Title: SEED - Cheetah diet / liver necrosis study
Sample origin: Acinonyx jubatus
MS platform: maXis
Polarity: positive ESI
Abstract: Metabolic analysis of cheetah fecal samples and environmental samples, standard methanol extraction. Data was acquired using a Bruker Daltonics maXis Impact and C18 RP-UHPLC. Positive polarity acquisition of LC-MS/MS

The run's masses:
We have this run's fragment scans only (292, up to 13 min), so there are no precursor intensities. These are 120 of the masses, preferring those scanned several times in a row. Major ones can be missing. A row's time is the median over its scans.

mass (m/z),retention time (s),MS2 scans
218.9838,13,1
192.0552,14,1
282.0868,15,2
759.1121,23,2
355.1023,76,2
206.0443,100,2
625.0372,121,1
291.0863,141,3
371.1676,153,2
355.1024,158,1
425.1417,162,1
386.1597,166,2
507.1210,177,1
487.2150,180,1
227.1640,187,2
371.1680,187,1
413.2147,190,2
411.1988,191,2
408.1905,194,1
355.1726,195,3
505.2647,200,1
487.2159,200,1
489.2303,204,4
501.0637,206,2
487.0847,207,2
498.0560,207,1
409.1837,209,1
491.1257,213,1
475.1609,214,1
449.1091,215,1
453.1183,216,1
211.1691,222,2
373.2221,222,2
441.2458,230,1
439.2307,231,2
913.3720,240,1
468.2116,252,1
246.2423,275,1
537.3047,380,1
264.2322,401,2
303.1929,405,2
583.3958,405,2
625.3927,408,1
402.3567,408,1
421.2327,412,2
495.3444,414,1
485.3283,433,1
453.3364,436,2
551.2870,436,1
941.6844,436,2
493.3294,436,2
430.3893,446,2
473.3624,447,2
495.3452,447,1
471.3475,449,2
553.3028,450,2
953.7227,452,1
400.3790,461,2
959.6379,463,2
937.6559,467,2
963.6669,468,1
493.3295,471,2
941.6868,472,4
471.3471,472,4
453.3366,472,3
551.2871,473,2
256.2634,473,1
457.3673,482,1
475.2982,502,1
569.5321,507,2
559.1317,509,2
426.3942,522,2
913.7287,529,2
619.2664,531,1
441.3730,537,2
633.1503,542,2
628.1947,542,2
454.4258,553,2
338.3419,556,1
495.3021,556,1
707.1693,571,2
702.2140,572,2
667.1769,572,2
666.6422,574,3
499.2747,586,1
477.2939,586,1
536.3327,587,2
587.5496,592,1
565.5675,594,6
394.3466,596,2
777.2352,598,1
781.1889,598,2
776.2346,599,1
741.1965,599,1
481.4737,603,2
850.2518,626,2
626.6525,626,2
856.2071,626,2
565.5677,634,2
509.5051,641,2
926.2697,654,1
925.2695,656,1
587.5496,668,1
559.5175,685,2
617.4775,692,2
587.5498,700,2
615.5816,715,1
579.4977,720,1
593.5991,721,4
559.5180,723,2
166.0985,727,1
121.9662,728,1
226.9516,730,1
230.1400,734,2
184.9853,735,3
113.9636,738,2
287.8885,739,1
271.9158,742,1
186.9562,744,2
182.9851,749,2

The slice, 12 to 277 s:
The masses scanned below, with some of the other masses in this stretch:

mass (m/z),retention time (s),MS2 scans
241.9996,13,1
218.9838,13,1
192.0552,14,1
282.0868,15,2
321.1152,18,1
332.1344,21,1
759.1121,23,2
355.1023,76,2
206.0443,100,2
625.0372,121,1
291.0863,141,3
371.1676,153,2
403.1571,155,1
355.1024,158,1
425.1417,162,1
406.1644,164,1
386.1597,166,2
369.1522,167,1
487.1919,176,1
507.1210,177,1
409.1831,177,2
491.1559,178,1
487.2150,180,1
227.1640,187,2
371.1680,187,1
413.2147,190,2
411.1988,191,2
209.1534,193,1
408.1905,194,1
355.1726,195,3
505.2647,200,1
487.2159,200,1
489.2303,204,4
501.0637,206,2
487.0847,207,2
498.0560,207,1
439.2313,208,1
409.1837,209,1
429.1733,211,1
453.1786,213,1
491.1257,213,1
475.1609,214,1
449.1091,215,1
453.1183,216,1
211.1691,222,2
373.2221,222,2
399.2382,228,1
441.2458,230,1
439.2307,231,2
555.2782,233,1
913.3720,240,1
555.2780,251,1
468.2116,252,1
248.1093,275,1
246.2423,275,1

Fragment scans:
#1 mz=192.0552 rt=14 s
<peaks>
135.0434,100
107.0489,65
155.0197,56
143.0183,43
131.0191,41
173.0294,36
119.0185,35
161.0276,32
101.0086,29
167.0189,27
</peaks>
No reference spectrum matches. Formula: undetermined.

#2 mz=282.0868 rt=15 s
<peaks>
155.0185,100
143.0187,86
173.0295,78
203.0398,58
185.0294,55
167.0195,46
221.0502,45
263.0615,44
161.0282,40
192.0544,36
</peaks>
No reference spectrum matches. Formula: undetermined.

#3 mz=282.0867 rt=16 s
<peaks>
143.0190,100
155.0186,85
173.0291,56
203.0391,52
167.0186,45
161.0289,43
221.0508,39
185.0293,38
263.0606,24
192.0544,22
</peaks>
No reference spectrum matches. Formula: undetermined.

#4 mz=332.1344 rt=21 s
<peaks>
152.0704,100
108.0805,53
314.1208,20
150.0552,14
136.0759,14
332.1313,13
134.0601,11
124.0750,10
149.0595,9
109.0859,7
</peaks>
[M+H]+ of C14H21NO8; a weak lead is Pyridoxine + O-Hex, Cc1ncc(COC2OC(CO)C(O)C(O)C2O)c(CO)c1O or something close to it. Estimated probability 0.66. Likely class: Pyridines and derivatives.
Peaks: 108.0805: C7H10N+ | 124.0750: C7H10NO+ | 134.0601: C8H8NO+ (loss of C6H14O7) | 136.0759: C8H10NO+ (loss of C6H12O7) | 149.0595: C9H9O2+ (loss of C5H13NO6) | 150.0552: C8H8NO2+ (loss of C6H14O6) | 152.0704: C8H10NO2+ (loss of C6H12O6) | 332.1313: precursor
Ranked candidates for C14H21NO8 [M+H]+: Pyridoxine + O-Hex, Cc1ncc(COC2OC(CO)C(O)C(O)C2O)c(CO)c1O (24%) | Cc1ncc(COCC2OC(O)C(O)C(O)C2O)c(CO)c1O (6%) | Cc1ncc(COC2(CO)OC(CO)C(O)C2O)c(CO)c1O (4%) | none of these (66%)

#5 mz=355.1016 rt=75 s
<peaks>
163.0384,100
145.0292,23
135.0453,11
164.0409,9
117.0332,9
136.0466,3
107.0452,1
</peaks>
Neutral formula C16H18O9 ([M+H]+); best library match Chlorogenic Acid, SMILES OC(=O)C1(O)CC(O)C(O)C(OC(=O)C=Cc2ccc(O)c(O)c2)C1. The spectrum does not separate it from Cryptochlorogenic acid (O=C(C=Cc1ccc(O)c(O)c1)OC1C(O)CC(O)(C(=O)O)CC1O).
Peaks: 117.0332: C8H5O+ | 145.0292: C9H5O2+ | 163.0384: C9H7O3+ (loss of C7H12O6)

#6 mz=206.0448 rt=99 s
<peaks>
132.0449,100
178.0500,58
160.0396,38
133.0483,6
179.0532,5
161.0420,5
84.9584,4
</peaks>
C10H7NO4, seen as [M+H]+. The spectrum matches xanthurenic acid, c1ccc(O)c2nc(C(=O)O)cc(O)c12 (MSI level 2).
Peaks: 132.0449: C8H6NO+ (loss of C2H2O3) | 160.0396: C9H6NO2+ (loss of CH2O2) | 178.0500: C9H8NO3+ (loss of CO)

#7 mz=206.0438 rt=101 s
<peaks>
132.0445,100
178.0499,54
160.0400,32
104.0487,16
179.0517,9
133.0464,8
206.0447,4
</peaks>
Neutral formula C10H7NO4 ([M+H]+); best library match xanthurenic acid, SMILES O=C(O)c1cc(O)c2cccc(O)c2n1.
Peaks: 104.0487: C7H6N+ (loss of C3H2O4) | 132.0445: C8H6NO+ (loss of C2H2O3) | 160.0400: C9H6NO2+ (loss of CH2O2) | 178.0499: C9H8NO3+ (loss of CO) | 206.0447: precursor

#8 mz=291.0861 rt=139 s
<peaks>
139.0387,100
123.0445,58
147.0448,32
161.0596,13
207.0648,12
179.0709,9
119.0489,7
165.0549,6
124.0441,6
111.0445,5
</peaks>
Neutral formula C15H14O6 ([M+H]+); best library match epicatechin, SMILES Oc1cc(O)c2c(c1)OC(c1ccc(O)c(O)c1)C(O)C2. Ambiguous: 3`,4,4`,5,7-Pentahydroxyflavan (Oc1cc(O)c2c(c1)OC(c1ccc(O)c(O)c1)CC2O) fits too.
Peaks: 111.0445: C6H7O2+ (loss of C9H8O4) | 119.0489: C8H7O+ (loss of C7H8O5) | 123.0445: C7H7O2+ (loss of C8H8O4) | 139.0387: C7H7O3+ (loss of C8H8O3) | 147.0448: C9H7O2+ (loss of C6H8O4) | 161.0596: C10H9O2+ (loss of C5H6O4) | 165.0549: C9H9O3+ (loss of C6H6O3) | 179.0709: C10H11O3+ (loss of C5H4O3) | 207.0648: C11H11O4+ (loss of C4H4O2)

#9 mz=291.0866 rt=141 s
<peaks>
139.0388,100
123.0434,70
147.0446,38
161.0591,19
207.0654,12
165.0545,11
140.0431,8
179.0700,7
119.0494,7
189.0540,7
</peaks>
C15H14O6, seen as [M+H]+. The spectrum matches epicatechin, Oc1cc(O)c2c(c1)OC(c1ccc(O)c(O)c1)C(O)C2 (MSI level 2). The isomer 3`,4,4`,5,7-Pentahydroxyflavan (Oc1cc(O)c2c(c1)OC(c1ccc(O)c(O)c1)CC2O) fits about as well. Compound class: Flavonoids.
Peaks: 119.0494: C8H7O+ (loss of C7H8O5) | 123.0434: C7H7O2+ (loss of C8H8O4) | 139.0388: C7H7O3+ (loss of C8H8O3) | 147.0446: C9H7O2+ (loss of C6H8O4) | 161.0591: C10H9O2+ (loss of C5H6O4) | 165.0545: C9H9O3+ (loss of C6H6O3) | 179.0700: C10H11O3+ (loss of C5H4O3) | 189.0540: C11H9O3+ (loss of C4H6O3) | 207.0654: C11H11O4+ (loss of C4H4O2)

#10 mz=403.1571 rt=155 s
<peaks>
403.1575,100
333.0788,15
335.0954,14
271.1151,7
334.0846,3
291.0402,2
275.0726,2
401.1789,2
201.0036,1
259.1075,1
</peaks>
Ion C16H28NaO10+, likely [M+Na]+ of C16H28O10; structure open. Estimated probability 0.91.
Peaks: 201.0036: C7H5O7+ | 271.1151: C11H20NaO6+ (loss of C5H8O4) | 275.0726: C9H16NaO8+ (loss of C7H12O2) | 333.0788: C11H18NaO10+ (loss of C5H10) | 335.0954: C11H20NaO10+ (loss of C5H8) | 403.1575: precursor
Ranked candidates for C16H28O10 [M+Na]+: C=CC(C)(C)OC1OC(COC2OCC(O)C(O)C2O)C(O)C(O)C1O (in silico) (5%) | Pentose-Hexose + C5H9, CC(C)=CCOC1OC(COC2OCC(O)C(O)C2O)C(O)C(O)C1O (4%) | C=CC(C)(C)OC1OC(COC2OCC(O)(CO)C2O)C(O)C(O)C1O (4%) | Prenyl apiosyl-(1->6)-glucoside, CC(C)=CCOC1OC(COC2OCC(O)(CO)C2O)C(O)C(O)C1O (3%) | none of these (84%)

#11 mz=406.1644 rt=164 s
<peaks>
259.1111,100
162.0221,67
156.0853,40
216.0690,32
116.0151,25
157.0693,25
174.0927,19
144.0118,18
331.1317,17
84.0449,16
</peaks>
Ion C16H28N3O7S+, likely [M+H]+ of C16H27N3O7S; structure open. Estimated probability 0.90. Likely class: Carboxylic acids and derivatives.
Peaks: 84.0449: C4H6NO+ | 144.0118: C5H6NO2S+ | 162.0221: C5H8NO3S+ | 216.0690: C9H14NO3S+ (loss of C7H14N2O4) | 259.1111: C11H19N2O3S+ (loss of C5H9NO4) | 331.1317: C14H23N2O5S+ (loss of C2H5NO2)
Ranked candidates for C16H27N3O7S [M+H]+: CCCC(CC=O)SCC(NC(=O)CCC(N)C(=O)O)C(=O)NCC(=O)O (37%) | none of these (63%)

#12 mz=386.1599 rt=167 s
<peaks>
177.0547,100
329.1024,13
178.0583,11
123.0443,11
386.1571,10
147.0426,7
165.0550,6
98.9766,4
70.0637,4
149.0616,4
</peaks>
Ion formula C21H24NO6+; adduct and structure open. Estimated probability 0.97.
Peaks: 123.0443: C7H7O2+ | 165.0550: C9H9O3+ | 177.0547: C10H9O3+ | 329.1024: C18H17O6+ (loss of C3H7N) | 386.1571: precursor

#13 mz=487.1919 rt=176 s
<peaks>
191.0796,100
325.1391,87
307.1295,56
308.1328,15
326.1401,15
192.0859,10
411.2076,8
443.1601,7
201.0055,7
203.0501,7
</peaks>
Ion C21H31N2O11+, likely [M+H]+ of C21H30N2O11; structure open. Estimated probability 0.84.
Peaks: 307.1295: C15H19N2O5+ (loss of C6H12O6) | 325.1391: C15H21N2O6+ (loss of C6H10O5)

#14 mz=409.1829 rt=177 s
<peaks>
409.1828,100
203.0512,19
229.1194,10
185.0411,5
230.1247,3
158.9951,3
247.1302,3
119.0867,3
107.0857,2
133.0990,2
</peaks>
Ion C19H30NaO8+, likely [M+Na]+ of C19H30O8; structure open.

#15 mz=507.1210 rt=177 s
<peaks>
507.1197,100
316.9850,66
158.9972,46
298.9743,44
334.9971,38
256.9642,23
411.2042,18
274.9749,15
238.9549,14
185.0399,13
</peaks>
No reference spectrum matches. Formula: undetermined.

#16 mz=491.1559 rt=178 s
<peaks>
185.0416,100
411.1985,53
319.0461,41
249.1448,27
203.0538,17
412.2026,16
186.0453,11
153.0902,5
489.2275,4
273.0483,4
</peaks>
Ion C19H32NaO11S+, likely [M+Na]+ of C19H32O11S; structure open. Estimated probability 0.95.
Peaks: 153.0902: C9H13O2+ | 319.0461: C10H16NaO8S+ (loss of C9H16O3) | 411.1985: C19H32NaO8+ (loss of SO3)

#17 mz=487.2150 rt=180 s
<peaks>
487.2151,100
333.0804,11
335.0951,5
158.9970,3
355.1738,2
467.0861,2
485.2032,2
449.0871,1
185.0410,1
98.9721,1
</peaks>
Ion C21H36NaO11+, likely [M+Na]+ of C21H36O11; structure open. Estimated probability 0.80. Likely class: Fatty Acyls.
Peaks: 335.0951: C11H20NaO10+ (loss of C10H16O) | 355.1738: C16H28NaO7+ (loss of C5H8O4) | 487.2151: precursor
Ranked candidates for C21H36O11 [M+Na]+: C=CC(C)(CCC=C(C)CO)OC1OC(COC2OCC(O)C(O)C2O)C(O)C(O)C1O (18%) | CC(=CCCC(C)=CCOC1OC(COC2OCC(O)C(O)C2O)C(O)C(O)C1O)CO (4%) | C=CC(C)(O)CCC=C(C)COC1OC(COC2OCC(O)C(O)C2O)C(O)C(O)C1O (4%) | C=CC(C)(CCC=C(C)CO)OC1OC(COC2OCC(O)(CO)C2O)C(O)C(O)C1O (3%) | none of these (71%)

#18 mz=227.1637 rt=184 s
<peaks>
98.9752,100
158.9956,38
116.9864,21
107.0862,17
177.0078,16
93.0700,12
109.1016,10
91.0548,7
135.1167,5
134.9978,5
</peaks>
Ion formula C13H23O3+; adduct and structure open. This scan alone may not settle the call. Much of the strong signal is not assigned to this ion.

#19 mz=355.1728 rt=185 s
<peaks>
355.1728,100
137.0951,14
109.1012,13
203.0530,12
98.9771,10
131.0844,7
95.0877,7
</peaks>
Best ion formula, uncertain: C16H28NaO7+.

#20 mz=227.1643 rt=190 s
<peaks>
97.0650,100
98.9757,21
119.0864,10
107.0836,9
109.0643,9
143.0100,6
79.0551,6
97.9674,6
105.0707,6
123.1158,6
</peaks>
Ion formula C13H23O3+; adduct and structure open. Estimated probability 0.96.
Peaks: 79.0551: C6H7+ (loss of C7H16O3) | 97.0650: C6H9O+ (loss of C7H14O2) | 105.0707: C8H9+ | 109.0643: C7H9O+ (loss of C6H14O2) | 119.0864: C9H11+

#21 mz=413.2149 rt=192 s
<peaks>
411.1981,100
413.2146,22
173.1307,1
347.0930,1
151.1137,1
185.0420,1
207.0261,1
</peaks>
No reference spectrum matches. Candidate ion formulas, none certain: C19H34NaO8+, score 0.37.

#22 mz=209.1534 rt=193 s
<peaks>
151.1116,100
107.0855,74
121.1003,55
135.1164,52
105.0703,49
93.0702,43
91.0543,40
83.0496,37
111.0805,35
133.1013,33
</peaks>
Ion C13H21O2+, likely [M+H]+ of C13H20O2; structure open. Estimated probability 0.84.
Peaks: 83.0496: C5H7O+ (loss of C8H14O) | 91.0543: C7H7+ (loss of C6H14O2) | 93.0702: C7H9+ (loss of C6H12O2) | 105.0703: C8H9+ (loss of C5H12O2) | 107.0855: C8H11+ (loss of C5H10O2) | 111.0805: C7H11O+ (loss of C6H10O) | 121.1003: C9H13+ (loss of C4H8O2) | 133.1013: C10H13+ (loss of C3H8O2) | 135.1164: C10H15+ (loss of C3H6O2) | 151.1116: C10H15O+ (loss of C3H6O)

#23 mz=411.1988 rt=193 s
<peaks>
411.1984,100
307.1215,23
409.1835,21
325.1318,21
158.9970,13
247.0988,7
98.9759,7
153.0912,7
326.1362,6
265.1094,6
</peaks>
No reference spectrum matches. Formula: undetermined.

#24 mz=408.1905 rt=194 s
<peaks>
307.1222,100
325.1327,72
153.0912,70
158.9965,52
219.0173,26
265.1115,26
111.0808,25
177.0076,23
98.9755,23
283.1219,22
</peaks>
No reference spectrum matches. Formula: undetermined. Small ions: 111.0808 C7H11O+.

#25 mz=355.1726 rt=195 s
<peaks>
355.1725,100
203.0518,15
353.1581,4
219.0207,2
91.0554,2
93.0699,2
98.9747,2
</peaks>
Ion C16H28NaO7+, likely [M+Na]+ of C16H28O7; structure open. Estimated probability 0.90.
Peaks: 93.0699: C7H9+ | 203.0518: C6H12NaO6+ (loss of C10H16O) | 355.1725: precursor

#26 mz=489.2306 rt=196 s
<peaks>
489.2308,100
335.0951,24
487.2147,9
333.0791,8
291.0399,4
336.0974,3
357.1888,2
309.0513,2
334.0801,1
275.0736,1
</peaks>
Ion C21H38NaO11+, likely [M+Na]+ of C21H38O11; structure open. Estimated probability 0.95.
Peaks: 275.0736: C9H16NaO8+ | 333.0791: C11H18NaO10+ (loss of C10H20O) | 335.0951: C11H20NaO10+ (loss of C10H18O) | 357.1888: C16H30NaO7+ (loss of C5H8O4) | 489.2308: precursor

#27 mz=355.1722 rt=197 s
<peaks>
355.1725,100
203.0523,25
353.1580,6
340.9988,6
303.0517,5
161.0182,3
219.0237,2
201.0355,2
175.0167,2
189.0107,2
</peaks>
Best ion formula, uncertain: C16H28NaO7+. Estimated probability 0.76.
Peaks: 203.0523: C6H12NaO6+ (loss of C10H16O) | 355.1725: precursor

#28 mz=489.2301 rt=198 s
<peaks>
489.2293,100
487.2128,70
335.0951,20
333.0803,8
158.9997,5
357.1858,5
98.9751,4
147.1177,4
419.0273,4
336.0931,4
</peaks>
Ion C21H38NaO11+, likely [M+Na]+ of C21H38O11; structure open.

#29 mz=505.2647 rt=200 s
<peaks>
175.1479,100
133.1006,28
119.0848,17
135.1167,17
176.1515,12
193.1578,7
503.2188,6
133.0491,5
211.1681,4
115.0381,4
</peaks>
Ion formula C24H41O11+; adduct and structure open. Estimated probability 0.98.
Peaks: 119.0848: C9H11+ | 133.0491: C5H9O4+ | 133.1006: C10H13+ | 135.1167: C10H15+ | 175.1479: C13H19+ | 193.1578: C13H21O+

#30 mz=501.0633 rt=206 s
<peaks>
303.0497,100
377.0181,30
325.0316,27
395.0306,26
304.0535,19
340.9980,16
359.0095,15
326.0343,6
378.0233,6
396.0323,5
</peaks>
[M+Na]+ of C21H18O13; a weak lead is Quercetin-3-O-glucuronide, O=C(O)C1OC(Oc2c(-c3ccc(O)c(O)c3)oc3cc(O)cc(O)c3c2=O)C(O)C(O)C1O or something close to it. Estimated probability 0.63. Likely class: Flavonoids.
Peaks: 303.0497: C15H11O7+ (loss of C6H7NaO6) | 325.0316: C15H10NaO7+ (loss of C6H8O6)
Ranked candidates for C21H18O13 [M+Na]+: Quercetin-3-O-glucuronide, O=C(O)C1OC(Oc2c(-c3ccc(O)c(O)c3)oc3cc(O)cc(O)c3c2=O)C(O)C(O)C1O (30%) | Hypolaetin 8-glucuronide, O=C(O)C1OC(Oc2c(O)cc(O)c3c(=O)cc(-c4ccc(O)c(O)c4)oc23)C(O)C(O)C1O (7%) | O=C(O)C1OC(Oc2cc3oc(-c4ccc(O)c(O)c4)cc(=O)c3c(O)c2O)C(O)C(O)C1O (5%) | none of these (58%)

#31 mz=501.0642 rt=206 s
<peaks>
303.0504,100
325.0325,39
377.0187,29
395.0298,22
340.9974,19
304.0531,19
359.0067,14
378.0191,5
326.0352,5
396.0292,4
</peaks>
[M+Na]+ of C21H18O13; a weak lead is Quercetin-3-O-glucuronide, O=C(O)C1OC(Oc2c(-c3ccc(O)c(O)c3)oc3cc(O)cc(O)c3c2=O)C(O)C(O)C1O or something close to it. Estimated probability 0.63. Likely class: Flavonoids.
Peaks: 303.0504: C15H11O7+ (loss of C6H7NaO6) | 325.0325: C15H10NaO7+ (loss of C6H8O6)
Ranked candidates for C21H18O13 [M+Na]+: Quercetin-3-O-glucuronide, O=C(O)C1OC(Oc2c(-c3ccc(O)c(O)c3)oc3cc(O)cc(O)c3c2=O)C(O)C(O)C1O (30%) | Hypolaetin 8-glucuronide, O=C(O)C1OC(Oc2c(O)cc(O)c3c(=O)cc(-c4ccc(O)c(O)c4)oc23)C(O)C(O)C1O (7%) | O=C(O)C1OC(Oc2cc3oc(-c4ccc(O)c(O)c4)cc(=O)c3c(O)c2O)C(O)C(O)C1O (5%) | none of these (58%)

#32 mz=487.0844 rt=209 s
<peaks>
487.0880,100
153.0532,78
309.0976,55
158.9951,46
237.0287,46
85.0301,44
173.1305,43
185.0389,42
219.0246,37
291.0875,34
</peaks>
Ion formula C21H20NaO12+; adduct and structure open. This scan alone may not settle the call.

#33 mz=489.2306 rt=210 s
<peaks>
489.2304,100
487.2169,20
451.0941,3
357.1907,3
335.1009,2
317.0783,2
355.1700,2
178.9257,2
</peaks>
Ion formula C21H38NaO11+; adduct and structure open. This scan alone may not settle the call.

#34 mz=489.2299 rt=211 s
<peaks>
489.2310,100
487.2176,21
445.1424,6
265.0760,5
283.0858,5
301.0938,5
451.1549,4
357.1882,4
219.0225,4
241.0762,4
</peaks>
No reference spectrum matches. Formula: undetermined. Losses from the precursor: C5H8O4 to 357.1882.

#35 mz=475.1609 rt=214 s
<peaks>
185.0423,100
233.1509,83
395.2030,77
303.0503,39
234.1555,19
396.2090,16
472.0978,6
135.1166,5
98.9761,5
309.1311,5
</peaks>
Best ion formula, uncertain: C19H32NaO10S+. Estimated probability 0.77.
Peaks: 135.1166: C10H15+ | 233.1509: C13H22NaO2+ | 303.0503: C10H16NaO7S+ (loss of C9H16O3) | 309.1311: C14H22NaO6+ (loss of C5H10O4S) | 395.2030: C19H32NaO7+ (loss of SO3)

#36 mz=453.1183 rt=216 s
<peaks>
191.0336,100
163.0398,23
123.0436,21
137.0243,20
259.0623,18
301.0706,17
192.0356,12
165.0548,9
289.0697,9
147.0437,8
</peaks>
Tentatively Cinchonain-Ib, O=C1CC(c2ccc(O)c(O)c2)c2c(cc(O)c3c2OC(c2ccc(O)c(O)c2)C(O)C3)O1 (C24H20O9, [M+H]+). Estimated probability 0.65.
Peaks: 123.0436: C7H7O2+ | 137.0243: C7H5O3+ | 147.0437: C9H7O2+ | 163.0398: C9H7O3+ | 165.0548: C9H9O3+ | 191.0336: C10H7O4+ | 289.0697: C15H13O6+ (loss of C9H8O3) | 301.0706: C16H13O6+ (loss of C8H8O3)
Ranked candidates for C24H20O9 [M+H]+: Cinchonain-Ib, O=C1CC(c2ccc(O)c(O)c2)c2c(cc(O)c3c2OC(c2ccc(O)c(O)c2)C(O)C3)O1 (65%) | cinchonain Id, O=C1CC(c2ccc(O)c(O)c2)c2c(O)cc3c(c2O1)CC(O)C(c1ccc(O)c(O)c1)O3 (5%) | O=C1CC(c2ccc(O)c(O)c2)c2c(cc3c(c2O)CC(O)C(c2ccc(O)c(O)c2)O3)O1 (4%) | none of these (26%)

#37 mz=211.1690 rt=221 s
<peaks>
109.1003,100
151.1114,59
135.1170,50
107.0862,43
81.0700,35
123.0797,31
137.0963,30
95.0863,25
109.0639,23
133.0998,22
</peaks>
Ion formula C13H23O2+; adduct and structure open. Estimated probability 1.00.
Peaks: 81.0700: C6H9+ (loss of C7H14O2) | 95.0863: C7H11+ (loss of C6H12O2) | 107.0862: C8H11+ (loss of C5H12O2) | 109.0639: C7H9O+ (loss of C6H14O) | 109.1003: C8H13+ (loss of C5H10O2) | 123.0797: C8H11O+ (loss of C5H12O) | 135.1170: C10H15+ (loss of C3H8O2) | 137.0963: C9H13O+ (loss of C4H10O) | 151.1114: C10H15O+ (loss of C3H8O)

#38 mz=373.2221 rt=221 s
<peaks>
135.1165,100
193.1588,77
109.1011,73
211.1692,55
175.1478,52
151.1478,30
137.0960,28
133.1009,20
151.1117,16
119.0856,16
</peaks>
Ion C19H33O7+, likely [M+H]+ of C19H32O7; structure open. Estimated probability 0.98. Likely class: Fatty Acyls.
Peaks: 109.1011: C8H13+ | 119.0856: C9H11+ | 133.1009: C10H13+ | 135.1165: C10H15+ | 137.0960: C9H13O+ | 151.1117: C10H15O+ | 151.1478: C11H19+ | 175.1478: C13H19+ (loss of C6H14O7) | 193.1588: C13H21O+ (loss of C6H12O6) | 211.1692: C13H23O2+ (loss of C6H10O5)
Ranked candidates for C19H32O7 [M+H]+: CC1=CC(=O)CC(C)(C)C1CCC(C)OC1OC(CO)C(O)C(O)C1O (12%) | none of these (88%)

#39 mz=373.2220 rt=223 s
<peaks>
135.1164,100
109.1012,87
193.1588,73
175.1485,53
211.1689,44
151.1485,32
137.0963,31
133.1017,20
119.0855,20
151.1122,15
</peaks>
Ion C19H33O7+, likely [M+H]+ of C19H32O7; structure open. Estimated probability 0.97. Likely class: Fatty Acyls.
Peaks: 109.1012: C8H13+ | 119.0855: C9H11+ | 133.1017: C10H13+ | 135.1164: C10H15+ | 137.0963: C9H13O+ | 151.1122: C10H15O+ | 151.1485: C11H19+ | 175.1485: C13H19+ (loss of C6H14O7) | 193.1588: C13H21O+ (loss of C6H12O6) | 211.1689: C13H23O2+ (loss of C6H10O5)
Ranked candidates for C19H32O7 [M+H]+: CC1=CC(=O)CC(C)(C)C1CCC(C)OC1OC(CO)C(O)C(O)C1O (12%) | none of these (88%)

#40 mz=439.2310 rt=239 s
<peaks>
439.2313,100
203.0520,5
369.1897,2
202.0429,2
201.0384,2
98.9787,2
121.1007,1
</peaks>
Best ion formula, uncertain: C21H36NaO8+. This scan alone may not settle the call. Estimated probability 0.71.
Peaks: 121.1007: C9H13+ | 201.0384: C8H9O6+ | 203.0520: C6H12NaO6+ | 439.2313: precursor

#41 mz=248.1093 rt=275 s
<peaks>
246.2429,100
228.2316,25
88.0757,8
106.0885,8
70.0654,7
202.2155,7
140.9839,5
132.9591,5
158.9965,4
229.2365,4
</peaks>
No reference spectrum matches. Formula: undetermined. Small ions: 88.0757 C4H10NO+, 70.0654 C4H8N+.

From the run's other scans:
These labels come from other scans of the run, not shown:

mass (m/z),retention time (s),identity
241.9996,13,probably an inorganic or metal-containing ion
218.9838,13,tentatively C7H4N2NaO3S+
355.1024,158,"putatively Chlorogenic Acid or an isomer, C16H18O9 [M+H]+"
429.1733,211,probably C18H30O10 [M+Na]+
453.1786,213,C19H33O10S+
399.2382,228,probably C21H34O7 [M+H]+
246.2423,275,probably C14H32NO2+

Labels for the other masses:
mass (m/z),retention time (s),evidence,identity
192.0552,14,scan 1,no label
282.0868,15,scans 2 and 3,no label
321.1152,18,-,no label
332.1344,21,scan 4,"tentatively Pyridoxine + O-Hex or an isomer, C14H21NO8 [M+H]+"
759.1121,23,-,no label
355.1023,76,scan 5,"putatively Chlorogenic Acid or an isomer, C16H18O9 [M+H]+"
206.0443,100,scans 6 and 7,"putatively xanthurenic acid, C10H7NO4 [M+H]+"
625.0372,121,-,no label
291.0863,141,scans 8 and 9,"putatively epicatechin or an isomer, C15H14O6 [M+H]+"
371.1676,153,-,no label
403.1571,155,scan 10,probably C16H28O10 [M+Na]+
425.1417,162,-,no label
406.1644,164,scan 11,probably C16H27N3O7S [M+H]+
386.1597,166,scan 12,C21H24NO6+
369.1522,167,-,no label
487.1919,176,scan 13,probably C21H30N2O11 [M+H]+
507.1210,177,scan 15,no label
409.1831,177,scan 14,probably C19H30O8 [M+Na]+
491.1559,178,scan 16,probably C19H32O11S [M+Na]+
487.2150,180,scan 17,probably C21H36O11 [M+Na]+
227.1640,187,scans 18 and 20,probably C13H23O3+ (the spectrum may be mixed)
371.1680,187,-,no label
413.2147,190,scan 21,no label
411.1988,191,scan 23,no label
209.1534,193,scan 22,probably C13H20O2 [M+H]+
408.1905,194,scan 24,no label
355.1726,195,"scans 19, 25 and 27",probably C16H28O7 [M+Na]+
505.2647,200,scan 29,C24H41O11+
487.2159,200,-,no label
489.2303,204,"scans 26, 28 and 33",probably C21H38O11 [M+Na]+
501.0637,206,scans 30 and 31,"tentatively Quercetin-3-O-glucuronide or an isomer, C21H18O13 [M+Na]+"
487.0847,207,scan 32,probably C21H20NaO12+
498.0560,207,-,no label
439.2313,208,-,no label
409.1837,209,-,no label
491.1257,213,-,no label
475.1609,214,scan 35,tentatively C19H32NaO10S+
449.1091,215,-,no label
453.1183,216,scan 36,"tentatively Cinchonain-Ib, C24H20O9 [M+H]+"
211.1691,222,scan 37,C13H23O2+
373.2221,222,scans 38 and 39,probably C19H32O7 [M+H]+
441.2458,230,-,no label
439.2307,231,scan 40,tentatively C21H36NaO8+
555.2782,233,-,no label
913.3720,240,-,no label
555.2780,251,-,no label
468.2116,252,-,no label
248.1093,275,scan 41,no label